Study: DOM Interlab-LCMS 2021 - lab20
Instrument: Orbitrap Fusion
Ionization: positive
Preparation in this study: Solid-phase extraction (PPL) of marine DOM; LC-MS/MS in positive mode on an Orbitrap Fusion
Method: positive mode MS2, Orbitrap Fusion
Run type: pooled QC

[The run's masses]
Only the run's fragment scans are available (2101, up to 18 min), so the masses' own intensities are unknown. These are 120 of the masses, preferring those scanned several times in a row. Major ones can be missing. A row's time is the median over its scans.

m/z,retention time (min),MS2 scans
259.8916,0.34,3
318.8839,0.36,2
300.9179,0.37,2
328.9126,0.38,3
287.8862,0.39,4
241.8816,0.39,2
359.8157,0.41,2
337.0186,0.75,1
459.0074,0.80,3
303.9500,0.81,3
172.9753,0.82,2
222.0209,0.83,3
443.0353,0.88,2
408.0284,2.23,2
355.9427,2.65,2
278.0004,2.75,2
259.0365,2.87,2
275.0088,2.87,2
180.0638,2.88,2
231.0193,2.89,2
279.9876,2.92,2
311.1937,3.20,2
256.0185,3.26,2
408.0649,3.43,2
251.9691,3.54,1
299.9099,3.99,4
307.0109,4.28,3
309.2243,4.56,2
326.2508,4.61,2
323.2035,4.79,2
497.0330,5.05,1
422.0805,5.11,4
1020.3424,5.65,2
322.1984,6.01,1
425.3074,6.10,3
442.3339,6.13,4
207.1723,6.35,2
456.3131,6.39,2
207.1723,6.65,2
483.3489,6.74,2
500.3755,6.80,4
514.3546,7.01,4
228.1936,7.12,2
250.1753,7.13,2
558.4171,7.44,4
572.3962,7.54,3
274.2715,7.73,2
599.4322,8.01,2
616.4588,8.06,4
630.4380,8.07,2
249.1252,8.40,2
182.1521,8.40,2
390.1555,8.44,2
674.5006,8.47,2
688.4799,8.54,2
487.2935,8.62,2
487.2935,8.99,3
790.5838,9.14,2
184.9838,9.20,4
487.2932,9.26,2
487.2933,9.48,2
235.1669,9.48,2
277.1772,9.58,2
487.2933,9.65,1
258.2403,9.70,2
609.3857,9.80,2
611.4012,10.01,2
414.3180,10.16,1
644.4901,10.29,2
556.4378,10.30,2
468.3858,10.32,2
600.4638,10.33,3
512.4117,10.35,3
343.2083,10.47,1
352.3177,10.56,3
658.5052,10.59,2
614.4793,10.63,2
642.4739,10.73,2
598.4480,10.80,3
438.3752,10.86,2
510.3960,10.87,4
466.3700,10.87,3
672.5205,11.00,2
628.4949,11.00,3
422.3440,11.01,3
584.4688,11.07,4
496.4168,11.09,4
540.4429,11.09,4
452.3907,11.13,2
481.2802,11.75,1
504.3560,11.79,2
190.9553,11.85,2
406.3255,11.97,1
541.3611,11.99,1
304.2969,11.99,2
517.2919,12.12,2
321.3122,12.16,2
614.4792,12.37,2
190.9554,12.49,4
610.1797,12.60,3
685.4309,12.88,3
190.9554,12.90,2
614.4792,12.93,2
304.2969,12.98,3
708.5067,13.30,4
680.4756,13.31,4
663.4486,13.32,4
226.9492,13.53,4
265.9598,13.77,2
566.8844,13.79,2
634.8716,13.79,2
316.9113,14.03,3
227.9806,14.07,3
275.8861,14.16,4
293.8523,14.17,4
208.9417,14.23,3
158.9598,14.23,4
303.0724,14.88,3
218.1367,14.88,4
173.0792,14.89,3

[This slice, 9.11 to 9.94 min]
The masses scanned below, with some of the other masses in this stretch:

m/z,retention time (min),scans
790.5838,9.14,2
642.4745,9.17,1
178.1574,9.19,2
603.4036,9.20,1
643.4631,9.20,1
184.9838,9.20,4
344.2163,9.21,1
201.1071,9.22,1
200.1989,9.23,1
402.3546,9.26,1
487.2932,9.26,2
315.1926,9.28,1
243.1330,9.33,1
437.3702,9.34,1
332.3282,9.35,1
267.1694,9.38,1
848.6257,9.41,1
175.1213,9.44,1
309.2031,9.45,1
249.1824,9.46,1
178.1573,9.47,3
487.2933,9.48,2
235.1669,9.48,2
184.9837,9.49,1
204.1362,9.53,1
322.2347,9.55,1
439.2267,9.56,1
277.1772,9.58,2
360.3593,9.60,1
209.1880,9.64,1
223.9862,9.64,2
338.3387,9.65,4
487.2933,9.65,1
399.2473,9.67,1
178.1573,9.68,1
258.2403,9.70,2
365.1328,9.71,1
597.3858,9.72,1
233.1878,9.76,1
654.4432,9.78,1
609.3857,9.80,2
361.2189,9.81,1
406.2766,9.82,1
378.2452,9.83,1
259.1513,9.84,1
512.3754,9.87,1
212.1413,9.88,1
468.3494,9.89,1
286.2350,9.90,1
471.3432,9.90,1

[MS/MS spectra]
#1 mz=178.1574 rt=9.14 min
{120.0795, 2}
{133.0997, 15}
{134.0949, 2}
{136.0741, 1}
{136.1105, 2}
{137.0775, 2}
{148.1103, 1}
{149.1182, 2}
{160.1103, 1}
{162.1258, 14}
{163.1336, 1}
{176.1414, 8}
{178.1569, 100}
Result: C12H20N+; most likely C12H19N as [M+H]+. No structure assigned. Likely class: Benzene and substituted derivatives.
Fragment ions:
- 120.0795 C8H10N+ (loss of C4H10)
- 133.0997 C10H13+ (loss of C2H7N)
- 134.0949 C9H12N+ (loss of C3H8)
- 136.1105 C9H14N+ (loss of C3H6)
- 148.1103 C10H14N+ (loss of C2H6)
- 149.1182 C10H15N+•
- 162.1258 C11H16N+ (loss of CH4)
- 178.1569 precursor
Candidates for C12H19N [M+H]+, with the chance of each:
- 2,6-Diisopropylaniline, CC(C)c1cccc(C(C)C)c1N (0.31)
- something else (0.69)

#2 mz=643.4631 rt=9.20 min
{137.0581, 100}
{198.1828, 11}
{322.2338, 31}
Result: Tentative formulas, best first: C38H63N2O6+, score 0.14.

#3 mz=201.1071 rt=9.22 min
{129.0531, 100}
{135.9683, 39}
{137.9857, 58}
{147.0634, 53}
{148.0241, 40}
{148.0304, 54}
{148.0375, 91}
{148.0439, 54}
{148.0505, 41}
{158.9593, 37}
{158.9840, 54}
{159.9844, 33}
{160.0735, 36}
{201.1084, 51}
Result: No confident match or formula.

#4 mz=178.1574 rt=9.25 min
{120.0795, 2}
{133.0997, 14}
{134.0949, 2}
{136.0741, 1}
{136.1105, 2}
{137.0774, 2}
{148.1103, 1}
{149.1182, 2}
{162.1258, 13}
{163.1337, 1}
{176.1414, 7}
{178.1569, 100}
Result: C12H20N+; most likely C12H19N as [M+H]+. No structure assigned. Likely class: Benzene and substituted derivatives.
Fragment ions:
- 120.0795 C8H10N+ (loss of C4H10)
- 133.0997 C10H13+ (loss of C2H7N)
- 134.0949 C9H12N+ (loss of C3H8)
- 136.1105 C9H14N+ (loss of C3H6)
- 148.1103 C10H14N+ (loss of C2H6)
- 149.1182 C10H15N+•
- 162.1258 C11H16N+ (loss of CH4)
- 178.1569 precursor
Candidates for C12H19N [M+H]+, with the chance of each:
- 2,6-Diisopropylaniline, CC(C)c1cccc(C(C)C)c1N (0.31)
- something else (0.69)

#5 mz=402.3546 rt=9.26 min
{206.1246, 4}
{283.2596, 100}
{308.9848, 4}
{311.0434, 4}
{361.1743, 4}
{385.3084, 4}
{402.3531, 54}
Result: Tentative formulas, best first: C23H48NO4+, score 0.55.

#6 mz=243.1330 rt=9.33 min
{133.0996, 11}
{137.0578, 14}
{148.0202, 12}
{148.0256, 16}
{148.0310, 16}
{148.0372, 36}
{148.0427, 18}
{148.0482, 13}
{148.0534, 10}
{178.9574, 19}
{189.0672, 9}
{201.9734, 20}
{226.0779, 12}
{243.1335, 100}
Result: Unassigned.

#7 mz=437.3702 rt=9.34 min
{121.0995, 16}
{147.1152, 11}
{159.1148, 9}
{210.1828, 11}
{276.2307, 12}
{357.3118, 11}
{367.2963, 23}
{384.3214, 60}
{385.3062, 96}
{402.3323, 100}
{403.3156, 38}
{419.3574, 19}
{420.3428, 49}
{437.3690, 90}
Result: Precursor loses NH3 to 420.3428, H2O + NH3 to 402.3323. Tentative formulas, best first: C26H49N2O3+, score 0.88. If right, neutral C26H48N2O3, [M+H]+. Assuming C26H49N2O3+: peaks explained: 420.3428 C26H46NO3+, 419.3574 C26H47N2O2+, 402.3323 C26H44NO2+, 384.3214 C26H42NO+, 357.3118 C25H41O+, 210.1828 C13H24NO+, 159.1148 C12H15+, 147.1152 C11H15+, 121.0995 C9H13+.

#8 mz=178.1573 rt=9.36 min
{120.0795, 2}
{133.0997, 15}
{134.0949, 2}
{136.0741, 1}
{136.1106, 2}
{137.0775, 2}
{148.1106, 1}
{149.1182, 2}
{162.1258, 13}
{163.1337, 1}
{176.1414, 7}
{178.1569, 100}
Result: C12H20N+; most likely C12H19N as [M+H]+. No structure assigned. Likely class: Benzene and substituted derivatives.
Fragment ions:
- 120.0795 C8H10N+ (loss of C4H10)
- 133.0997 C10H13+ (loss of C2H7N)
- 134.0949 C9H12N+ (loss of C3H8)
- 136.1106 C9H14N+ (loss of C3H6)
- 148.1106 C10H14N+ (loss of C2H6)
- 149.1182 C10H15N+•
- 162.1258 C11H16N+ (loss of CH4)
- 178.1569 precursor
Candidates for C12H19N [M+H]+, with the chance of each:
- 2,6-Diisopropylaniline, CC(C)c1cccc(C(C)C)c1N (0.31)
- something else (0.69)

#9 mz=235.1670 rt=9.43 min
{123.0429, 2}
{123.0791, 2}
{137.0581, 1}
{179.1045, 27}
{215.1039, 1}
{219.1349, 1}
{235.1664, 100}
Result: The ion is C15H23O2+.
Fragment ions:
- 123.0429 C7H7O2+ (loss of C8H16)
- 123.0791 C8H11O+ (loss of C7H12O)
- 137.0581 C8H9O2+ (loss of C7H14)
- 179.1045 C11H15O2+ (loss of C4H8)
- 235.1664 precursor

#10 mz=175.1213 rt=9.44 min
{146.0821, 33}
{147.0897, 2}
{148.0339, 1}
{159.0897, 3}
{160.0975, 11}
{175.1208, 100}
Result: C11H15N2+; most likely C11H14N2 as [M+H]+. No structure assigned.
Fragment ions:
- 146.0821 C9H10N2+•
- 147.0897 C9H11N2+ (loss of C2H4)
- 159.0897 C10H11N2+ (loss of CH4)
- 160.0975 C10H12N2+•
- 175.1208 precursor
Candidates, with the chance of each:
- 6-methyl-2-propyl-1H-benzimidazole, CCCc1nc2ccc(C)cc2[nH]1 as [M+H]+ (0.19)
- 1-ethyl-2,3-dimethylbenzimidazol-3-ium, CCn1c(C)[n+](C)c2ccccc21 as [M]+ (0.03)
- something else (0.78)

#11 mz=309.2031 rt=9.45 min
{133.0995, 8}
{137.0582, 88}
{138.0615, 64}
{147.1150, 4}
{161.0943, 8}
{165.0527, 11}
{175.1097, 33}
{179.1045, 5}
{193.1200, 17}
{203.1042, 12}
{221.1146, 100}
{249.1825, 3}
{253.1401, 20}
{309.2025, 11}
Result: C18H29O4+; most likely C18H28O4 as [M+H]+. No structure assigned.
Fragment ions:
- 133.0995 C10H13+ (loss of C8H16O4)
- 137.0582 C8H9O2+ (loss of C10H20O2)
- 161.0943 C11H13O+ (loss of C7H16O3)
- 165.0527 C9H9O3+ (loss of C9H20O)
- 175.1097 C12H15O+ (loss of C6H14O3)
- 179.1045 C11H15O2+ (loss of C7H14O2)
- 193.1200 C12H17O2+ (loss of C6H12O2)
- 221.1146 C13H17O3+ (loss of C5H12O)
- 253.1401 C14H21O4+ (loss of C4H8)
- 309.2025 precursor

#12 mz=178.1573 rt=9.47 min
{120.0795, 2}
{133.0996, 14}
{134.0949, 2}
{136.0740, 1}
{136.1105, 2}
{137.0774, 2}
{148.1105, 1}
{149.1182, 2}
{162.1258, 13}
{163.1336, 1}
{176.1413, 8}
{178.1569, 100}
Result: C12H20N+; most likely C12H19N as [M+H]+. No structure assigned. Likely class: Benzene and substituted derivatives.
Fragment ions:
- 120.0795 C8H10N+ (loss of C4H10)
- 133.0996 C10H13+ (loss of C2H7N)
- 134.0949 C9H12N+ (loss of C3H8)
- 136.1105 C9H14N+ (loss of C3H6)
- 148.1105 C10H14N+ (loss of C2H6)
- 149.1182 C10H15N+•
- 162.1258 C11H16N+ (loss of CH4)
- 178.1569 precursor
Candidates for C12H19N [M+H]+, with the chance of each:
- 2,6-Diisopropylaniline, CC(C)c1cccc(C(C)C)c1N (0.31)
- something else (0.69)

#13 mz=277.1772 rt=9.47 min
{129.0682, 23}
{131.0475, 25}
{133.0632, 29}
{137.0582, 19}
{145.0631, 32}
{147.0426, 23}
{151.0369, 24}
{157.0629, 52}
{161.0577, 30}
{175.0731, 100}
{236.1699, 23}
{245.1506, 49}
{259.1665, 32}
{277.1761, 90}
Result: The ion is C17H25O3+.
Fragment ions:
- 129.0682 C10H9+ (loss of C7H16O3)
- 131.0475 C9H7O+ (loss of C8H18O2)
- 133.0632 C9H9O+ (loss of C8H16O2)
- 137.0582 C8H9O2+ (loss of C9H16O)
- 145.0631 C10H9O+ (loss of C7H16O2)
- 147.0426 C9H7O2+ (loss of C8H18O)
- 151.0369 C8H7O3+ (loss of C9H18)
- 161.0577 C10H9O2+ (loss of C7H16O)
- 175.0731 C11H11O2+ (loss of C6H14O)
- 245.1506 C16H21O2+ (loss of CH4O)
- 259.1665 C17H23O2+ (loss of H2O)
- 277.1761 precursor

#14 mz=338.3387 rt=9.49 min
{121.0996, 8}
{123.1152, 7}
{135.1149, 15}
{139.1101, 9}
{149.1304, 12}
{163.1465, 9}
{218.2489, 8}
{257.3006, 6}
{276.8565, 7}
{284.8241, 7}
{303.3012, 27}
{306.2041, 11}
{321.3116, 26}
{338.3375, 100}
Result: [M+H]+ of FA 22:1 amide, C22H43NO.
Fragment ions:
- 121.0996 C9H13+
- 123.1152 C9H15+
- 135.1149 C10H15+
- 139.1101 C9H15O+ (loss of C13H29N)
- 149.1304 C11H17+
- 163.1465 C12H19+
- 303.3012 C22H39+ (loss of H2O + NH3)
- 321.3116 C22H41O+ (loss of NH3)
- 338.3375 precursor

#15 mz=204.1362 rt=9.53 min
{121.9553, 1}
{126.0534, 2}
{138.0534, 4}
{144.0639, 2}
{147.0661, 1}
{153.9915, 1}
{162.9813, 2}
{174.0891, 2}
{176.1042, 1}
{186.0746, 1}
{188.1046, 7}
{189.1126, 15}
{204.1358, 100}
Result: C13H18NO+; most likely C13H17NO as [M+H]+. No structure assigned.
Fragment ions:
- 174.0891 C11H12NO+ (loss of C2H6)
- 176.1042 C11H14NO+ (loss of C2H4)
- 188.1046 C12H14NO+ (loss of CH4)
- 189.1126 C12H15NO+•
- 204.1358 precursor

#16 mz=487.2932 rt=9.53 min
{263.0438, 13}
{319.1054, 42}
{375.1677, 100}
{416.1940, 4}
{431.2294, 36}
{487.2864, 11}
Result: Tentatively CC(C)(C)c1cc2c(c(C(C)(C)C)c1)OP(=O)(O)Oc1c(cc(C(C)(C)C)cc1C(C)(C)C)C2 (C29H43O4P, [M+H]+). Likely class: Organic phosphoric acids and derivatives.
Fragment ions:
- 263.0438 C13H12O4P+
- 319.1054 C17H20O4P+ (loss of C12H24)
- 375.1677 C21H28O4P+ (loss of C8H16)
- 431.2294 C25H36O4P+ (loss of C4H8)
- 487.2864 precursor
Candidates for C29H43O4P [M+H]+, with the chance of each:
- CC(C)(C)c1cc2c(c(C(C)(C)C)c1)OP(=O)(O)Oc1c(cc(C(C)(C)C)cc1C(C)(C)C)C2 (0.52)
- CC(C)(C)c1ccc2c(C(C)(C)C)c1Cc1c(C(C)(C)C)ccc(c1C(C)(C)C)OP(=O)(O)O2 (0.04)
- COP1(=O)Oc2c(cc(C(C)(C)C)cc2C(C)(C)C)-c2cc(C(C)(C)C)cc(C(C)(C)C)c2O1 (0.04)
- CC(C)(C)c1cc2c(c(C(C)(C)C)c1)Cc1c(cc(C(C)(C)C)cc1C(C)(C)C)OP(=O)(O)O2 (0.04)
- something else (0.36)

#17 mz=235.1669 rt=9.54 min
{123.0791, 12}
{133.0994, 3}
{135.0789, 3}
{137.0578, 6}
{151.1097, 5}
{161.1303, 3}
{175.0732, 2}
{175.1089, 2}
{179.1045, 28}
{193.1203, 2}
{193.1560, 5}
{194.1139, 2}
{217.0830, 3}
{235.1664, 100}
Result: C15H23O2+; most likely C15H22O2 as [M+H]+. No structure assigned.
Fragment ions:
- 123.0791 C8H11O+ (loss of C7H12O)
- 133.0994 C10H13+ (loss of C5H10O2)
- 135.0789 C9H11O+ (loss of C6H12O)
- 137.0578 C8H9O2+ (loss of C7H14)
- 151.1097 C10H15O+ (loss of C5H8O)
- 161.1303 C12H17+ (loss of C3H6O2)
- 175.1089 C12H15O+ (loss of C3H8O)
- 179.1045 C11H15O2+ (loss of C4H8)
- 193.1203 C12H17O2+ (loss of C3H6)
- 193.1560 C13H21O+ (loss of C2H2O)
- 235.1664 precursor

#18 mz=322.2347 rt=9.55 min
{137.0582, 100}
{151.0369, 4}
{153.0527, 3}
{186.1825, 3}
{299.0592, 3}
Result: The ion is C19H32NO3+. Likely class: Phenols.
Fragment ions:
- 137.0582 C8H9O2+ (loss of C11H23NO)
- 151.0369 C8H7O3+ (loss of C11H25N)

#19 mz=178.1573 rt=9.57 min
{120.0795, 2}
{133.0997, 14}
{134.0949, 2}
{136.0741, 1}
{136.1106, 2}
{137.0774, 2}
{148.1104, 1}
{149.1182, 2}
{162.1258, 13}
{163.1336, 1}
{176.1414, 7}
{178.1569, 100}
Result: C12H20N+; most likely C12H19N as [M+H]+. No structure assigned.
Fragment ions:
- 120.0795 C8H10N+ (loss of C4H10)
- 133.0997 C10H13+ (loss of C2H7N)
- 134.0949 C9H12N+ (loss of C3H8)
- 136.1106 C9H14N+ (loss of C3H6)
- 148.1104 C10H14N+ (loss of C2H6)
- 149.1182 C10H15N+•
- 162.1258 C11H16N+ (loss of CH4)
- 178.1569 precursor
Candidates for C12H19N [M+H]+, with the chance of each:
- 2,6-Diisopropylaniline, CC(C)c1cccc(C(C)C)c1N (0.31)
- something else (0.69)

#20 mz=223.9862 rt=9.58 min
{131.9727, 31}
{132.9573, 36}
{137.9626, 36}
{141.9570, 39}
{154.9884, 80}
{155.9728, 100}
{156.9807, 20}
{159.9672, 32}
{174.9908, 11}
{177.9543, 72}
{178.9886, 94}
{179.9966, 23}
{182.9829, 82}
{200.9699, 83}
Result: Likely inorganic or metal-containing ion.

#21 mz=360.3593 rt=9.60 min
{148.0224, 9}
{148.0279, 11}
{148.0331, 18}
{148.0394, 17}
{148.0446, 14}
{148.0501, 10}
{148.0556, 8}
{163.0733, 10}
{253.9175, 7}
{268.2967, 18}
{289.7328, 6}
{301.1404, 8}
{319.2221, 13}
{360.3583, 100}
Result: [M]+ of C25H46N; a weak lead is Cetalkonium, CCCCCCCCCCCCCCCC[N+](C)(C)Cc1ccccc1 or something close to it.

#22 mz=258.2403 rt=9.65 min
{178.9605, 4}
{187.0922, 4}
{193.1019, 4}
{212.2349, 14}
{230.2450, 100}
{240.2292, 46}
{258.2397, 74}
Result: C15H32NO2+; most likely C15H31NO2 as [M+H]+. No structure assigned.
Fragment ions:
- 212.2349 C14H30N+ (loss of CH2O2)
- 230.2450 C14H32NO+ (loss of CO)
- 240.2292 C15H30NO+ (loss of H2O)
- 258.2397 precursor

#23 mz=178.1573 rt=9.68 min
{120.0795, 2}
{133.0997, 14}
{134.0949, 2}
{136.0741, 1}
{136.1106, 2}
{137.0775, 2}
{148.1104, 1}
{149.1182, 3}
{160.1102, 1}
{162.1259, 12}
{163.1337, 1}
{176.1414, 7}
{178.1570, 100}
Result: C12H20N+; most likely C12H19N as [M+H]+. No structure assigned. Likely class: Benzene and substituted derivatives.
Fragment ions:
- 120.0795 C8H10N+ (loss of C4H10)
- 133.0997 C10H13+ (loss of C2H7N)
- 134.0949 C9H12N+ (loss of C3H8)
- 136.1106 C9H14N+ (loss of C3H6)
- 148.1104 C10H14N+ (loss of C2H6)
- 149.1182 C10H15N+•
- 162.1259 C11H16N+ (loss of CH4)
- 178.1570 precursor
Candidates for C12H19N [M+H]+, with the chance of each:
- 2,6-Diisopropylaniline, CC(C)c1cccc(C(C)C)c1N (0.31)
- something else (0.69)

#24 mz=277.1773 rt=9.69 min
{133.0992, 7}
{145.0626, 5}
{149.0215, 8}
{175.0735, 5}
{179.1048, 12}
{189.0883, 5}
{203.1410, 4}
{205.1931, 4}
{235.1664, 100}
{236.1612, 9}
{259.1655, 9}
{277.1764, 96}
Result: The ion is C17H25O3+.
Fragment ions:
- 133.0992 C10H13+ (loss of C7H12O3)
- 145.0626 C10H9O+ (loss of C7H16O2)
- 149.0215 C8H5O3+ (loss of C9H20)
- 175.0735 C11H11O2+ (loss of C6H14O)
- 179.1048 C11H15O2+ (loss of C6H10O)
- 189.0883 C12H13O2+ (loss of C5H12O)
- 203.1410 C14H19O+ (loss of C3H6O2)
- 205.1931 C15H25+ (loss of C2O3)
- 235.1664 C15H23O2+ (loss of C2H2O)
- 259.1655 C17H23O2+ (loss of H2O)
- 277.1764 precursor

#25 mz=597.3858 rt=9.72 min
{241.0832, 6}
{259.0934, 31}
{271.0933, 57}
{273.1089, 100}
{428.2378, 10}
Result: C35H53N2O6+; most likely C35H52N2O6 as [M+H]+. No structure assigned.
Fragment ions:
- 241.0832 C15H13O3+
- 259.0934 C15H15O4+
- 271.0933 C16H15O4+
- 273.1089 C16H17O4+
- 428.2378 C25H34NO5+ (loss of C10H19NO)
Candidates for C35H52N2O6 [M+H]+, with the chance of each:
- COc1cc(CNC(=O)CCCCC=CC(C)C)cc(-c2cc(CNC(=O)CCCCCC(C)C)cc(OC)c2O)c1O (in silico) (0.23)
- something else (0.77)

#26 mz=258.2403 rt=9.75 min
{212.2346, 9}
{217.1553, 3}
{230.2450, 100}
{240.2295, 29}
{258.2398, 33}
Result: C15H32NO2+; most likely C15H31NO2 as [M+H]+. No structure assigned.
Fragment ions:
- 212.2346 C14H30N+ (loss of CH2O2)
- 230.2450 C14H32NO+ (loss of CO)
- 240.2295 C15H30NO+ (loss of H2O)
- 258.2398 precursor

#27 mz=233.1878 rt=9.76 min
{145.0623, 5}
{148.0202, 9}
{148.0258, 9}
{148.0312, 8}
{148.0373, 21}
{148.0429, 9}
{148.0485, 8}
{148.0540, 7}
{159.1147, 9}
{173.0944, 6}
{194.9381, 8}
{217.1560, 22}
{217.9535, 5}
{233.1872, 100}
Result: Best ion formula, uncertain: C16H25O+.

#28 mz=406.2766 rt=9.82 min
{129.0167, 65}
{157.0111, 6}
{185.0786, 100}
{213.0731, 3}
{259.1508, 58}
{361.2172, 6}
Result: C20H40NO7+; most likely C20H36O7 as [M+NH4]+. No structure assigned.
Fragment ions:
- 129.0167 C5H5O4+
- 157.0111 C6H5O5+
- 185.0786 C9H13O4+
- 259.1508 C13H23O5+ (loss of C7H17NO2)
- 361.2172 C18H33O7+ (loss of C2H7N)
Candidates for C20H36O7 [M+NH4]+, with the chance of each:
- CCCCCCOC(=O)C(O)(CC(=O)OCCCC)CC(=O)OCCCC (0.28)
- CCCCCCOC(=O)CC(O)(CC(=O)OCCCC)C(=O)OCCCC (in silico) (0.15)
- tributyl 2-ethoxypropane-1,2,3-tricarboxylate, CCCCOC(=O)CC(CC(=O)OCCCC)(OCC)C(=O)OCCCC (0.04)
- something else (0.53)

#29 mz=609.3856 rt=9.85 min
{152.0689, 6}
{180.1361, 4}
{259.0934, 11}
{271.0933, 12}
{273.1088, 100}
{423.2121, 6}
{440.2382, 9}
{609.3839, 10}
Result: Tentatively COc1cc(CNC(=O)CCCCC=CC(C)C)cc(-c2cc(CNC(=O)CCCCC=CC(C)C)cc(OC)c2O)c1O (C36H52N2O6, [M+H]+).
Fragment ions:
- 152.0689 C8H10NO2+
- 259.0934 C15H15O4+
- 271.0933 C16H15O4+
- 273.1088 C16H17O4+
- 423.2121 C26H31O5+ (loss of C10H22N2O)
- 440.2382 C26H34NO5+ (loss of C10H19NO)
- 609.3839 precursor
Candidates for C36H52N2O6 [M+H]+, with the chance of each:
- COc1cc(CNC(=O)CCCCC=CC(C)C)cc(-c2cc(CNC(=O)CCCCC=CC(C)C)cc(OC)c2O)c1O (0.53)
- COc1c(O)ccc(CNC(=O)CCCCC=CC(C)C)c1-c1c(CNC(=O)CCCCC=CC(C)C)ccc(O)c1OC (0.06)
- COc1cc(CNC(=O)CCCCC=CC(C)C)cc(-c2c(CNC(=O)CCCCC=CC(C)C)ccc(O)c2OC)c1O (0.06)
- COc1cc(CNC(=O)CCCCC=CC(C)C)ccc1Oc1cc(CNC(=O)CCCCC=CC(C)C)cc(OC)c1O (0.05)
- something else (0.30)

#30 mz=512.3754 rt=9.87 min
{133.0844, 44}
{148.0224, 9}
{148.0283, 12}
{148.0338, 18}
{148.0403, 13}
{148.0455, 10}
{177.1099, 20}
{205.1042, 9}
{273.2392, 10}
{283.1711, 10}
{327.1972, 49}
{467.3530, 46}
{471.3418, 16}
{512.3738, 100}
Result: Precursor loses CH3NO to 467.3530.

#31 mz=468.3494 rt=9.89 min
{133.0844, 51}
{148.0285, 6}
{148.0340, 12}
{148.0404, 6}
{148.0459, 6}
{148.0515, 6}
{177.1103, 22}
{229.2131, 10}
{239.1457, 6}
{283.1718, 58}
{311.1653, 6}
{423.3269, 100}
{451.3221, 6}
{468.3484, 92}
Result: Precursor loses CH3NO to 423.3269. Tentative formulas, best first: C23H50NO8+, score 0.33.

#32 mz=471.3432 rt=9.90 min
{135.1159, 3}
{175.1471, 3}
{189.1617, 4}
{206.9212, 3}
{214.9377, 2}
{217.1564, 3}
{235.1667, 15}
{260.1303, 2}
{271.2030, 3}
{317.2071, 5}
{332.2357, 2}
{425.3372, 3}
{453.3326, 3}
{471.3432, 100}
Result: The ion is C30H47O4+. Likely class: Prenol lipids.
Fragment ions:
- 135.1159 C10H15+
- 175.1471 C13H19+
- 189.1617 C14H21+
- 217.1564 C15H21O+
- 235.1667 C15H23O2+
- 271.2030 C19H27O+
- 317.2071 C20H29O3+ (loss of C10H18O)
- 425.3372 C29H45O2+ (loss of CH2O2)
- 471.3432 precursor
Candidates for C30H46O4 [M+H]+, with the chance of each:
- enoxolone, CC1(C(=O)O)CCC2(C)CCC3(C)C(=CC(=O)C4C5(C)CCC(O)C(C)(C)C5CCC43C)C2C1 (0.39)
- Obtusilin, CC1CCC2(C(=O)O)CCC3(C)C(=CC(=O)C4C5(C)CCC(O)C(C)(C)C5CCC43C)C2C1C (0.06)
- something else (0.55)

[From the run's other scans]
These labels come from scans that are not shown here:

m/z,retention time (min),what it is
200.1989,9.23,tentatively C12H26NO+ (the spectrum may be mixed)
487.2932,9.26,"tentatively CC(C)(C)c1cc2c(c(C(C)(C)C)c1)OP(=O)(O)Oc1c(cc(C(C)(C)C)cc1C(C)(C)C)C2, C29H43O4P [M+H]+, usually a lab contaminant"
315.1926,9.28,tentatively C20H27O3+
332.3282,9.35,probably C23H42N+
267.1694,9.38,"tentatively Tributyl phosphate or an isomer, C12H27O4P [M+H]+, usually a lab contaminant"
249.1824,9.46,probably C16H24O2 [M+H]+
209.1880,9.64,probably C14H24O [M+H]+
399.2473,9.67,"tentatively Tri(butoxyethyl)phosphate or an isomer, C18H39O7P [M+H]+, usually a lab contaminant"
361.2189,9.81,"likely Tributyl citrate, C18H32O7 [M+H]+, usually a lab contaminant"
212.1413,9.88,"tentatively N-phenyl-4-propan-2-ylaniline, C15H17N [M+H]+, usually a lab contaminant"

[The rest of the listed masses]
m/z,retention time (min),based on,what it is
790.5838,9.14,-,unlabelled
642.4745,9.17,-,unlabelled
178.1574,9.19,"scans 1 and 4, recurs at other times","probably C12H19N [M+H]+ (perhaps background, or a peak's tail)"
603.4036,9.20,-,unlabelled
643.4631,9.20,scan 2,unlabelled
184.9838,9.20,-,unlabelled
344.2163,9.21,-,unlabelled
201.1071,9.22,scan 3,unlabelled
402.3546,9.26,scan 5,unlabelled
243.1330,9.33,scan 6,unlabelled
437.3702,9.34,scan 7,unlabelled
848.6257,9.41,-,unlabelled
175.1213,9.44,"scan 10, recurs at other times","probably C11H14N2 [M+H]+ (perhaps background, or a peak's tail)"
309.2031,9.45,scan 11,probably C18H28O4 [M+H]+
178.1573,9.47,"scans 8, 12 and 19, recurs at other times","probably C12H19N [M+H]+ (perhaps background, or a peak's tail)"
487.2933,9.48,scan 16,"tentatively CC(C)(C)c1cc2c(c(C(C)(C)C)c1)OP(=O)(O)Oc1c(cc(C(C)(C)C)cc1C(C)(C)C)C2, C29H43O4P [M+H]+, usually a lab contaminant"
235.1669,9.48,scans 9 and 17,probably C15H22O2 [M+H]+
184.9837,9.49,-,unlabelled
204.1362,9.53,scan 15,probably C13H17NO [M+H]+
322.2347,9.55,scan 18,C19H32NO3+
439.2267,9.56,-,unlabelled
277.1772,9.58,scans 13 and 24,C17H25O3+
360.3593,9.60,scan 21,"tentatively Cetalkonium or an isomer, C25H46N [M]+, usually a lab contaminant"
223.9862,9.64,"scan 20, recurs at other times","probably an inorganic or metal-containing ion (perhaps background, or a peak's tail)"
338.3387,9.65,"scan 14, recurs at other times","FA 22:1 amide, C22H43NO [M+H]+, usually a lab contaminant (perhaps background, or a peak's tail)"
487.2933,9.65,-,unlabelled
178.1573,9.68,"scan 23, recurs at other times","probably C12H19N [M+H]+ (perhaps background, or a peak's tail)"
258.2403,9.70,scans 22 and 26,probably C15H31NO2 [M+H]+
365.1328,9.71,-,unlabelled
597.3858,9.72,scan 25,probably C35H52N2O6 [M+H]+
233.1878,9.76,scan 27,tentatively C16H25O+
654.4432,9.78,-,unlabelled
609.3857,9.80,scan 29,"tentatively COc1cc(CNC(=O)CCCCC=CC(C)C)cc(-c2cc(CNC(=O)CCCCC=CC(C)C)cc(OC)c2O)c1O, C36H52N2O6 [M+H]+"
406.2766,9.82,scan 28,probably C20H36O7 [M+NH4]+
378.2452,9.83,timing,"probably [M+NH4]+ of the molecule that gives 361.2189 (likely Tributyl citrate), usually a lab contaminant"
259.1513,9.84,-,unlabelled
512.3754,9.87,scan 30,unlabelled
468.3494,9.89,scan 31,unlabelled
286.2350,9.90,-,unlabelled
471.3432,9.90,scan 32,C30H47O4+

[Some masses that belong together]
- At 9.81 min, 2 masses probably come from one molecule, likely Tributyl citrate (C18H32O7), usually a lab contaminant: 361.2189 [M+H]+ and 378.2452 [M+NH4]+.